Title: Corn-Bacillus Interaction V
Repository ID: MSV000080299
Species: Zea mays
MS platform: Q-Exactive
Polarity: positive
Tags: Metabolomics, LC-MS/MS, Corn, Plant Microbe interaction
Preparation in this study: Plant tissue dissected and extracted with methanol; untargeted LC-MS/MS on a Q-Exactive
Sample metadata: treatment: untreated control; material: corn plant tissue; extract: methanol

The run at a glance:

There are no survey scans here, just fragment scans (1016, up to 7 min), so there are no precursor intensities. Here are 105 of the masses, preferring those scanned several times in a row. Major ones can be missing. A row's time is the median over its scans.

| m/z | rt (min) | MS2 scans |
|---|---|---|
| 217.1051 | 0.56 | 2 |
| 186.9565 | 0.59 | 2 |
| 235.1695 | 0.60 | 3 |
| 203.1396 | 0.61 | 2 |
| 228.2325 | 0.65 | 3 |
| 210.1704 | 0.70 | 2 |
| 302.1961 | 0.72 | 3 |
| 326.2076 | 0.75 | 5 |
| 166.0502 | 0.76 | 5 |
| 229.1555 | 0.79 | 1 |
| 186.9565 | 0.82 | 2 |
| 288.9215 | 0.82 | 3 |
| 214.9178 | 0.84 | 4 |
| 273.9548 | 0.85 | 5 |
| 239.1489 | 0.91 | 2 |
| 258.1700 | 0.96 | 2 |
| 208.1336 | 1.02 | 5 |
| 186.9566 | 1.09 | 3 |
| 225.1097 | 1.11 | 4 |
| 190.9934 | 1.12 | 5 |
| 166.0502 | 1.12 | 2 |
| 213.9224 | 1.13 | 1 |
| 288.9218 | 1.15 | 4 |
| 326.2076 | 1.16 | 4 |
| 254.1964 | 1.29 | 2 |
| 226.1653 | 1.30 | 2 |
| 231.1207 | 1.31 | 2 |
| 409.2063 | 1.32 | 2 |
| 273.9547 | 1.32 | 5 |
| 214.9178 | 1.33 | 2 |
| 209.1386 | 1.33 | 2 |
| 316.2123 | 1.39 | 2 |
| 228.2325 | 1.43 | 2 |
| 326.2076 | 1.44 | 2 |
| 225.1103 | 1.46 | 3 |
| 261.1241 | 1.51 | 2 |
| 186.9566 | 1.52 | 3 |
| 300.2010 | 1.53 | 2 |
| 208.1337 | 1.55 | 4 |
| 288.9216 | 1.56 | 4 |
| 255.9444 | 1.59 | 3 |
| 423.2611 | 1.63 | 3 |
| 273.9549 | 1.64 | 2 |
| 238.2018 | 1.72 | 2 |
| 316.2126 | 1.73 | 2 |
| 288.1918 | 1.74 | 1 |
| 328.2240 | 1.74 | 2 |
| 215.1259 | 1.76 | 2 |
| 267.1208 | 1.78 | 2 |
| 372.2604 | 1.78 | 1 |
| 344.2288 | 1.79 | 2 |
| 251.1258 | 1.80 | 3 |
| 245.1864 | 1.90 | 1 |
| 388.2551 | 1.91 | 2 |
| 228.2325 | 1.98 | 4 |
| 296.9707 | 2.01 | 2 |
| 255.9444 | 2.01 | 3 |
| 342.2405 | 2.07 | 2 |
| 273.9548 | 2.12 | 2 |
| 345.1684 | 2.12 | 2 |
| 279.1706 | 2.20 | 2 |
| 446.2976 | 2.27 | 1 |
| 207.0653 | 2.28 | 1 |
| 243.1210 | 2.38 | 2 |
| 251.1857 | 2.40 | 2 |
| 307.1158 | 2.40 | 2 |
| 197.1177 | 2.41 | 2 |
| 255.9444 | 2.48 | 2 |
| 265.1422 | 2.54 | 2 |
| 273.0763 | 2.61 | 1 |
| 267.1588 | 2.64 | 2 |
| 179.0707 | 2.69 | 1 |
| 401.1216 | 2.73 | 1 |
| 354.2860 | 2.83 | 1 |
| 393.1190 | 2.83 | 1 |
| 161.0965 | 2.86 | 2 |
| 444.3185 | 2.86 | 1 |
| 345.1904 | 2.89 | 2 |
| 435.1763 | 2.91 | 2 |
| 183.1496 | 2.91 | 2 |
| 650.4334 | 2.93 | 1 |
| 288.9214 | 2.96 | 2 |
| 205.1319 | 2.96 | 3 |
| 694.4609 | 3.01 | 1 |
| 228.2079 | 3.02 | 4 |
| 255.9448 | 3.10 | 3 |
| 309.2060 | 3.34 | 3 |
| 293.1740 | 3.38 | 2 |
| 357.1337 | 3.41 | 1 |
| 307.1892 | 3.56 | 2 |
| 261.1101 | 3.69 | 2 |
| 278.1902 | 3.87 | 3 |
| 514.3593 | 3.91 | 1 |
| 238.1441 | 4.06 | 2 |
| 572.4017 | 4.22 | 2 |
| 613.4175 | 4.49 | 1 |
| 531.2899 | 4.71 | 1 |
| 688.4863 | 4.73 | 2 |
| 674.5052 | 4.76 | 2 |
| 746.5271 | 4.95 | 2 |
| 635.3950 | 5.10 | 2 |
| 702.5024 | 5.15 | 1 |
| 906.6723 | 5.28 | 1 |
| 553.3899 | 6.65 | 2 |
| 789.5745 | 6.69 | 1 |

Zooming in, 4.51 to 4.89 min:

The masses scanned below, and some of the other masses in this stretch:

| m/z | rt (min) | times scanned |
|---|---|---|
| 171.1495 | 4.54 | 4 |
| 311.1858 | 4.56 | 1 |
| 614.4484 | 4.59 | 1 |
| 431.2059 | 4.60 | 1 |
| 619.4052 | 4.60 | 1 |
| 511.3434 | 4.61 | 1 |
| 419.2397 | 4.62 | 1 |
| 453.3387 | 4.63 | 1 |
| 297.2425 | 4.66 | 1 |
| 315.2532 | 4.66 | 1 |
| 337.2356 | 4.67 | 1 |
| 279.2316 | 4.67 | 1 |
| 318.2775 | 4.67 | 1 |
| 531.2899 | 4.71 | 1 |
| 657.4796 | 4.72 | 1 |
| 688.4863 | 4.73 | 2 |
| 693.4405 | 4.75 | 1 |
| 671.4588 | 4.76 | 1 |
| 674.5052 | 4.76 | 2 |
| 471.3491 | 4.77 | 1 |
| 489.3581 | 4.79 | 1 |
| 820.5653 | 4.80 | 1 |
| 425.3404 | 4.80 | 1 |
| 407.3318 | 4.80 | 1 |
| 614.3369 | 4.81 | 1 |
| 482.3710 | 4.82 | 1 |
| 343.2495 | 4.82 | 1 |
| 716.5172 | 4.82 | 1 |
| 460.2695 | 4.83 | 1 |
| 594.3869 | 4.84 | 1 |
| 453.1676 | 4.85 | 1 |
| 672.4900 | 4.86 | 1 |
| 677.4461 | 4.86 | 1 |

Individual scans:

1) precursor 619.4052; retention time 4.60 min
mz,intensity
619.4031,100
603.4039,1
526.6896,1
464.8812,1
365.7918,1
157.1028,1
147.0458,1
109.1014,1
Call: Composition C30H60NaO11+; not identified further. Another ion of the same compound would help confirm this.

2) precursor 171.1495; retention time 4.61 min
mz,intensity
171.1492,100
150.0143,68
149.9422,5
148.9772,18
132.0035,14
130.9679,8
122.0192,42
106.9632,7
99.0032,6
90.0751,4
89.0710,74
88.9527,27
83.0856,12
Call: Ion formula probably C9H19N2O+. The call may need more than this one scan.

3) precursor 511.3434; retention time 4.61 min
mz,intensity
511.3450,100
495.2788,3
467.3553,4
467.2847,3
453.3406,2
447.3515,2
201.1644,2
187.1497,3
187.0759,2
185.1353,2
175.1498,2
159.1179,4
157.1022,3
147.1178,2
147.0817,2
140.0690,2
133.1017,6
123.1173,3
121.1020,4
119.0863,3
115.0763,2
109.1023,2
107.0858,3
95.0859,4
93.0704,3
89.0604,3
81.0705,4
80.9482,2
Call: Losses from the precursor: CO2 to 467.3553. By mass alone: 159.1179 C12H15+, 157.1022 C12H13+, 147.1178 C11H15+, 133.1017 C10H13+, 123.1173 C9H15+, 121.1020 C9H13+, 119.0863 C9H11+, 115.0763 C6H11O2+, 109.1023 C8H13+, 107.0858 C8H11+, 95.0859 C7H11+, 93.0704 C7H9+, 89.0604 C4H9O2+, 81.0705 C6H9+. Often a marker: 89.0604 (polyethylene glycol unit); isomers are possible. No confident formula. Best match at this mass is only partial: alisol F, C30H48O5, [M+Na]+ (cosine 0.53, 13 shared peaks).

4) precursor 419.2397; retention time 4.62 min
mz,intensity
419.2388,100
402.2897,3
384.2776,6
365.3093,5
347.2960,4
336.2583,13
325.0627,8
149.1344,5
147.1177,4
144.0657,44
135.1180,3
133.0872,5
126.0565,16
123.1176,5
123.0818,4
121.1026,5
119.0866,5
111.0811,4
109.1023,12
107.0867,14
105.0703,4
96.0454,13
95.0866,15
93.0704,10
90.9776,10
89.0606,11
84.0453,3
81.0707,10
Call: Composition C22H36NaO6+; not identified further. Another ion of the same compound would help confirm this.

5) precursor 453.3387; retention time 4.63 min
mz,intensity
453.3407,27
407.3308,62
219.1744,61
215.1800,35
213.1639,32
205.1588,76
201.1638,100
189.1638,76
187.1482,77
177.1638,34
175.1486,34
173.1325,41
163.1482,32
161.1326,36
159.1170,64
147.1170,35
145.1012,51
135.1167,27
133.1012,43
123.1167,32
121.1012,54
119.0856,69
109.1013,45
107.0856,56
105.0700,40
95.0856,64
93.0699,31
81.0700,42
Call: Composition C30H45O3+; not identified further. Estimated probability 1.00.
Peak formulas, by exact mass:
453.3407: precursor
407.3308: C29H43O+
219.1744: C15H23O+
215.1800: C16H23+
213.1639: C16H21+
205.1588: C14H21O+
201.1638: C15H21+
189.1638: C14H21+
187.1482: C14H19+
177.1638: C13H21+
175.1486: C13H19+
173.1325: C13H17+
163.1482: C12H19+
161.1326: C12H17+
159.1170: C12H15+
147.1170: C11H15+
145.1012: C11H13+
135.1167: C10H15+
133.1012: C10H13+
123.1167: C9H15+
121.1012: C9H13+
119.0856: C9H11+
109.1013: C8H13+
107.0856: C8H11+
105.0700: C8H9+
95.0856: C7H11+
93.0699: C7H9+
81.0700: C6H9+

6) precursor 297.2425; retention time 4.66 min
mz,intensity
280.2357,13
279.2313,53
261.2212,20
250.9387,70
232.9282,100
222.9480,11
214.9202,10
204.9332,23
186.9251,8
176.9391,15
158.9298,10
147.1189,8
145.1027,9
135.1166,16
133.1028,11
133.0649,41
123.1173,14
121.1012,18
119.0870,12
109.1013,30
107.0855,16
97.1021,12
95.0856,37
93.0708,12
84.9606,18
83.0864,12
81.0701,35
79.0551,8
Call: Composition C18H33O3+; not identified further. Estimated probability 0.99.
Peak formulas, by exact mass:
279.2313: C18H31O2+
261.2212: C18H29O+
135.1166: C10H15+
133.0649: C9H9O+
123.1173: C9H15+
121.1012: C9H13+
109.1013: C8H13+
107.0855: C8H11+
97.1021: C7H13+
95.0856: C7H11+
93.0708: C7H9+
83.0864: C6H11+
81.0701: C6H9+
79.0551: C6H7+

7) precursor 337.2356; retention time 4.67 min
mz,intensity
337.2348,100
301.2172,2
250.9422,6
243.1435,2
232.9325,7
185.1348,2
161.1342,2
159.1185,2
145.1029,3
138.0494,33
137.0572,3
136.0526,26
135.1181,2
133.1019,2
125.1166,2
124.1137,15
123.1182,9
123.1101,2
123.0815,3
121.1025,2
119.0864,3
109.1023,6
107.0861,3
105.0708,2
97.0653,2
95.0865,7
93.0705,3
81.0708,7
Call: Ion formula probably C18H34NaO4+.

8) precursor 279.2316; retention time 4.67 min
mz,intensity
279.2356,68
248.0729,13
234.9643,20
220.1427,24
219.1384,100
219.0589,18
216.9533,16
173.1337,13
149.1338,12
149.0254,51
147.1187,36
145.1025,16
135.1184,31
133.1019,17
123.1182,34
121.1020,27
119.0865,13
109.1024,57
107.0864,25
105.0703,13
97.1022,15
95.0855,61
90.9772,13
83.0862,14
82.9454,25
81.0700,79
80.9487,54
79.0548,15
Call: Composition C18H31O2+; not identified further.

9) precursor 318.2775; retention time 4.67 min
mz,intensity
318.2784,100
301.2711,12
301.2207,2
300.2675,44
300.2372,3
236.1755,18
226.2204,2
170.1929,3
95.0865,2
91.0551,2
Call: Ion formula probably C21H36NO+. This scan alone may not settle the call. Estimated probability 0.67.
Peak formulas, by exact mass:
318.2784: precursor
300.2675: C21H34N+
95.0865: C7H11+
91.0551: C7H7+

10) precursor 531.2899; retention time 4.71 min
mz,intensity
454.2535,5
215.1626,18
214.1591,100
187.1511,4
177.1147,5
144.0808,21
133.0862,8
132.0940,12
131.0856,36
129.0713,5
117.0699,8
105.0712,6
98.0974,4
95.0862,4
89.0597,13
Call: By mass alone: 144.0808 C10H10N+, 131.0856 C10H11+, 117.0699 C9H9+, 89.0597 C4H9O2+. No confident formula. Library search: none.

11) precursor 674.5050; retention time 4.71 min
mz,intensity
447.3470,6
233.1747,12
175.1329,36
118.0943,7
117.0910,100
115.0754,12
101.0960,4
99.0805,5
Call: Likely PPG (11), CC(O)COC(C)COC(C)COC(C)COC(C)COC(C)COC(C)COC(C)COC(C)COC(C)COC(C)CO (C33H68O12, [M+NH4]+). Estimated probability 0.71. Likely class: Organooxygen compounds.
Peak formulas, by exact mass:
233.1747: C12H25O4+
175.1329: C9H19O3+
117.0910: C6H13O2+
115.0754: C6H11O2+
101.0960: C6H13O+
99.0805: C6H11O+
Ranked candidates for C33H68O12 [M+NH4]+:
71% PPG (11), CC(O)COC(C)COC(C)COC(C)COC(C)COC(C)COC(C)COC(C)COC(C)COC(C)COC(C)CO
29% other

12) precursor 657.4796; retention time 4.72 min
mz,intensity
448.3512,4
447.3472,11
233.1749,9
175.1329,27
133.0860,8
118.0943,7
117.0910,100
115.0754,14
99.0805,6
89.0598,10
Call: Appears at about the same time as scan 11, and the two masses fit one molecule, C33H68O12, as [M+NH4]+ there and [M+H]+ here. Likely PPG (11), CC(O)COC(C)COC(C)COC(C)COC(C)COC(C)COC(C)COC(C)COC(C)COC(C)COC(C)CO (C33H68O12, [M+H]+). Estimated probability 0.87. Likely class: Organooxygen compounds.
Peak formulas, by exact mass:
233.1749: C12H25O4+
175.1329: C9H19O3+
133.0860: C6H13O3+
117.0910: C6H13O2+
115.0754: C6H11O2+
99.0805: C6H11O+
89.0598: C4H9O2+ (*COC(C)CO)
Ranked candidates for C33H68O12 [M+H]+:
87% PPG (11), CC(O)COC(C)COC(C)COC(C)COC(C)COC(C)COC(C)COC(C)COC(C)COC(C)COC(C)CO
13% other

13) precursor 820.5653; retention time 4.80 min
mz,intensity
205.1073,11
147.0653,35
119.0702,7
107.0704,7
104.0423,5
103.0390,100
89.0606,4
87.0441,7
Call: By mass alone: 119.0702 C5H11O3+, 107.0704 C4H11O3+, 103.0390 C4H7O3+, 87.0441 C4H7O2+. No confident formula. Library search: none.

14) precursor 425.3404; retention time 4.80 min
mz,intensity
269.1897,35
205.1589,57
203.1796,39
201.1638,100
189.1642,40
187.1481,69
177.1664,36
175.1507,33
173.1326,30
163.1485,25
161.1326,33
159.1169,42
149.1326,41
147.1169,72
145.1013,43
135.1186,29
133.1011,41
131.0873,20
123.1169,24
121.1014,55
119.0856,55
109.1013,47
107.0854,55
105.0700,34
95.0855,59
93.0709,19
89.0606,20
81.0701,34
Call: By mass alone: 173.1326 C13H17+, 163.1485 C12H19+, 161.1326 C12H17+, 159.1169 C12H15+, 149.1326 C11H17+, 147.1169 C11H15+, 145.1013 C11H13+, 133.1011 C10H13+, 123.1169 C9H15+, 121.1014 C9H13+, 119.0856 C9H11+, 109.1013 C8H13+, 107.0854 C8H11+, 105.0700 C8H9+, 95.0855 C7H11+, 93.0709 C7H9+, 89.0606 C4H9O2+, 81.0701 C6H9+. Often a marker: 89.0606 (polyethylene glycol unit); isomers are possible. Formula candidates: C29H45O2+ 0.32. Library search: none.

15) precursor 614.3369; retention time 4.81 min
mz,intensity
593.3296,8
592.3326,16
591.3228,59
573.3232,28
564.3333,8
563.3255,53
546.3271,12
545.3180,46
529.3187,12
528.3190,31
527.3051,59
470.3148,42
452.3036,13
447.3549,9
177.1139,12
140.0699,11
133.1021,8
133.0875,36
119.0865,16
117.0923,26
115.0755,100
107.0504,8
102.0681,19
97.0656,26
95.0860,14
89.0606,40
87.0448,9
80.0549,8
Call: By mass alone: 133.1021 C10H13+, 119.0865 C9H11+, 97.0656 C6H9O+, 95.0860 C7H11+, 89.0606 C4H9O2+, 87.0448 C4H7O2+. Often a marker: 89.0606 (polyethylene glycol unit); isomers are possible. No confident formula. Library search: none.

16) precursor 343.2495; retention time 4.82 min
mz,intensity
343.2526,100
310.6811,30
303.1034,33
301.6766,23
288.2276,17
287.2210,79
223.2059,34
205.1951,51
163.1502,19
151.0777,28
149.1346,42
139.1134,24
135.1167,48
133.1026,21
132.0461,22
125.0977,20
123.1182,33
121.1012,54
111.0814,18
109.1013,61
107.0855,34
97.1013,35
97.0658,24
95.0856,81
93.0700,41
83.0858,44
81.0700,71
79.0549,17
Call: By mass alone: 135.1167 C10H15+, 121.1012 C9H13+, 111.0814 C7H11O+, 109.1013 C8H13+, 107.0855 C8H11+, 97.1013 C7H13+, 97.0658 C6H9O+, 95.0856 C7H11+, 93.0700 C7H9+, 83.0858 C6H11+, 81.0700 C6H9+, 79.0549 C6H7+. Formula candidates: C19H35O5+ 0.38. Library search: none. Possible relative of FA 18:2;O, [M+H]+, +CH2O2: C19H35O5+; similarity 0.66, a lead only.

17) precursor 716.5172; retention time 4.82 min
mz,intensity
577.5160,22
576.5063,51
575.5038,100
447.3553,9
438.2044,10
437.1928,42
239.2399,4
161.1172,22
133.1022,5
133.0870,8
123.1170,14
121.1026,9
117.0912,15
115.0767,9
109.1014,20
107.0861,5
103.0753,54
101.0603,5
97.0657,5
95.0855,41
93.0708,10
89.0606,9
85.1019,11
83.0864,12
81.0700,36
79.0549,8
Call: By mass alone: 133.0870 C6H13O3+, 123.1170 C9H15+, 109.1014 C8H13+, 95.0855 C7H11+, 93.0708 C7H9+, 89.0606 C4H9O2+, 85.1019 C6H13+, 83.0864 C6H11+, 81.0700 C6H9+, 79.0549 C6H7+. No confident formula. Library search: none.

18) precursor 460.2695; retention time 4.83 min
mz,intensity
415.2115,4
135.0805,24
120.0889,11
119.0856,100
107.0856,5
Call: Ion formula probably C26H38NO6+. This scan alone may not settle the call. Estimated probability 0.77.
Peak formulas, by exact mass:
415.2115: C24H31O6+
135.0805: C9H11O+
119.0856: C9H11+
107.0856: C8H11+

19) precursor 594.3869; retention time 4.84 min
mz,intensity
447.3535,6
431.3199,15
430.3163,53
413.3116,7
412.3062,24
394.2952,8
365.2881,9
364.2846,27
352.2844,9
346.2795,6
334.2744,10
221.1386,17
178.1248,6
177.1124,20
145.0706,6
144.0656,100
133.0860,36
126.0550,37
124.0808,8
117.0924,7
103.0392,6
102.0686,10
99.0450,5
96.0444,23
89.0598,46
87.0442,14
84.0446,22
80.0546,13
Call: Likely formula C29H55NO11 ([M+H]+, ion C29H56NO11+). Estimated probability 0.75.
Peak formulas, by exact mass:
430.3163: C23H44NO6+
412.3062: C23H42NO5+
352.2844: C21H38NO3+
221.1386: C10H21O5+
177.1124: C8H17O4+
144.0656: C6H10NO3+
133.0860: C6H13O3+
126.0550: C6H8NO2+
103.0392: C4H7O3+
99.0450: C5H7O2+
96.0444: C5H6NO+
89.0598: C4H9O2+
87.0442: C4H7O2+
84.0446: C4H6NO+

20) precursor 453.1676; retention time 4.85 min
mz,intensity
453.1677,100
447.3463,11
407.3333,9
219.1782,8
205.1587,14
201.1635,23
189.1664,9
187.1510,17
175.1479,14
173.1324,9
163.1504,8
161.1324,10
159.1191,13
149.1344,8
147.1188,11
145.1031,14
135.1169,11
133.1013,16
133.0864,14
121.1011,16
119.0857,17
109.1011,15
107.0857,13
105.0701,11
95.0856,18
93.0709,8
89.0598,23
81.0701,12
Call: By mass alone: 173.1324 C13H17+, 161.1324 C12H17+, 135.1169 C10H15+, 133.1013 C10H13+, 121.1011 C9H13+, 119.0857 C9H11+, 109.1011 C8H13+, 107.0857 C8H11+, 105.0701 C8H9+, 95.0856 C7H11+, 93.0709 C7H9+, 89.0598 C4H9O2+, 81.0701 C6H9+. Often a marker: 89.0598 (polyethylene glycol unit); isomers are possible. No confident formula. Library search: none.

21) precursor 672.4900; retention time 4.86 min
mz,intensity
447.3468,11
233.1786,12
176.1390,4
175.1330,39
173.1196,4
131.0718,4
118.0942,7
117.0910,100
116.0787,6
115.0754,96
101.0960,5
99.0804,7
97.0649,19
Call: Likely formula C33H66O12 ([M+NH4]+, ion C33H70NO12+). Estimated probability 0.84.
Peak formulas, by exact mass:
233.1786: C15H23NO+•
175.1330: C9H19O3+
117.0910: C6H13O2+
115.0754: C6H11O2+
101.0960: C6H13O+
99.0804: C6H11O+
97.0649: C6H9O+
Ranked candidates for C33H66O12 [M+NH4]+:
13% CC(O)COC(C)COC(C)COC(C)COC(C)COC(C)COC(C)COC(C)COC(C)COC(C)COCC1CO1 (in silico)
87% other

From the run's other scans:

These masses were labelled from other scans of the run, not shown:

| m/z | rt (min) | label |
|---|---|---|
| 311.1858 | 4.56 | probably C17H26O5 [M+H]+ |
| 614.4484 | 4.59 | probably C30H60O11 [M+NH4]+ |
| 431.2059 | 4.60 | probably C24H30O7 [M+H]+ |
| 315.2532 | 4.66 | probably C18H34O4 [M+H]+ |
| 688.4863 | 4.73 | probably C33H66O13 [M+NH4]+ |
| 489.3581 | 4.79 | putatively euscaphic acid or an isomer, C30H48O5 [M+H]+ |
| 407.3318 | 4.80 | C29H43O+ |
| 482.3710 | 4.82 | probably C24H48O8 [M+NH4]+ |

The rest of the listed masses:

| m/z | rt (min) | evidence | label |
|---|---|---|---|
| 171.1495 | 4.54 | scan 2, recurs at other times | tentatively C9H19N2O+ (perhaps background, or a peak's tail) |
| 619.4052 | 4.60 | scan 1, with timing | probably [M+Na]+ of the molecule that gives 614.4484 (C30H60O11) |
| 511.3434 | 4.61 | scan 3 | unknown |
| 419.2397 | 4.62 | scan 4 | probably C22H36NaO6+ |
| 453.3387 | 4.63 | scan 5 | C30H45O3+ |
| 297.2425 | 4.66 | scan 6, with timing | probably [M+H-H2O]+ of the molecule that gives 315.2532 (C18H34O4) |
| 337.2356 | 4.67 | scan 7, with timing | probably [M+Na]+ of the molecule that gives 315.2532 (C18H34O4) |
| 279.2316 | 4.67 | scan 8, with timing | probably [M+H-2H2O]+ of the molecule that gives 315.2532 (C18H34O4) |
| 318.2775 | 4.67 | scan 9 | tentatively C21H36NO+ |
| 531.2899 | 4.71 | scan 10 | unknown |
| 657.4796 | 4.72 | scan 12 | likely PPG (11), C33H68O12 [M+H]+, usually a lab contaminant |
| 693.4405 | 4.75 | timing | probably [M+Na]+ of the molecule that gives 688.4863 (C33H66O13) |
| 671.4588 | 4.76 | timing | probably [M+H]+ of the molecule that gives 688.4863 (C33H66O13) |
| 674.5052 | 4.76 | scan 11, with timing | probably [M+NH4]+ of the molecule that gives 657.4796 (likely PPG (11)), usually a lab contaminant |
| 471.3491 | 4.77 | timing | probably [M+H-H2O]+ of the molecule that gives 489.3581 (putatively euscaphic acid or an isomer) |
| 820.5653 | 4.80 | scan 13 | unknown |
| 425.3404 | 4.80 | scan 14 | unknown |
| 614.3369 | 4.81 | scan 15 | unknown |
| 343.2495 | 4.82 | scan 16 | unknown |
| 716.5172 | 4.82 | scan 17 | unknown |
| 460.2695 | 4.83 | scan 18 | tentatively C26H38NO6+ |
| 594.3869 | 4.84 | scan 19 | probably C29H55NO11 [M+H]+ |
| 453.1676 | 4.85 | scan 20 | unknown |
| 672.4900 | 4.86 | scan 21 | probably C33H66O12 [M+NH4]+ |
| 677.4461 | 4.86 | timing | probably [M+Na]+ of the molecule that gives 672.4900 (C33H66O12) |

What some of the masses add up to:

- At 4.59 min, 2 masses probably come from one molecule, C30H60O11: 614.4484 [M+NH4]+ and 619.4052 [M+Na]+.
- At 4.66 min, 4 masses probably come from one molecule, C18H34O4: 315.2532 [M+H]+, 337.2356 [M+Na]+, 297.2425 [M+H-H2O]+ and 279.2316 [M+H-2H2O]+.
- At 4.72 min, 2 masses probably come from one molecule, likely PPG (11) (C33H68O12), usually a lab contaminant: 657.4796 [M+H]+ and 674.5052 [M+NH4]+.
- At 4.73 min, 3 masses probably come from one molecule, C33H66O13: 688.4863 [M+NH4]+, 671.4588 [M+H]+ and 693.4405 [M+Na]+.
- At 4.79 min, 2 masses probably come from one molecule, putatively euscaphic acid or an isomer (C30H48O5): 489.3581 [M+H]+ and 471.3491 [M+H-H2O]+.
- At 4.86 min, 2 masses probably come from one molecule, C33H66O12: 672.4900 [M+NH4]+ and 677.4461 [M+Na]+.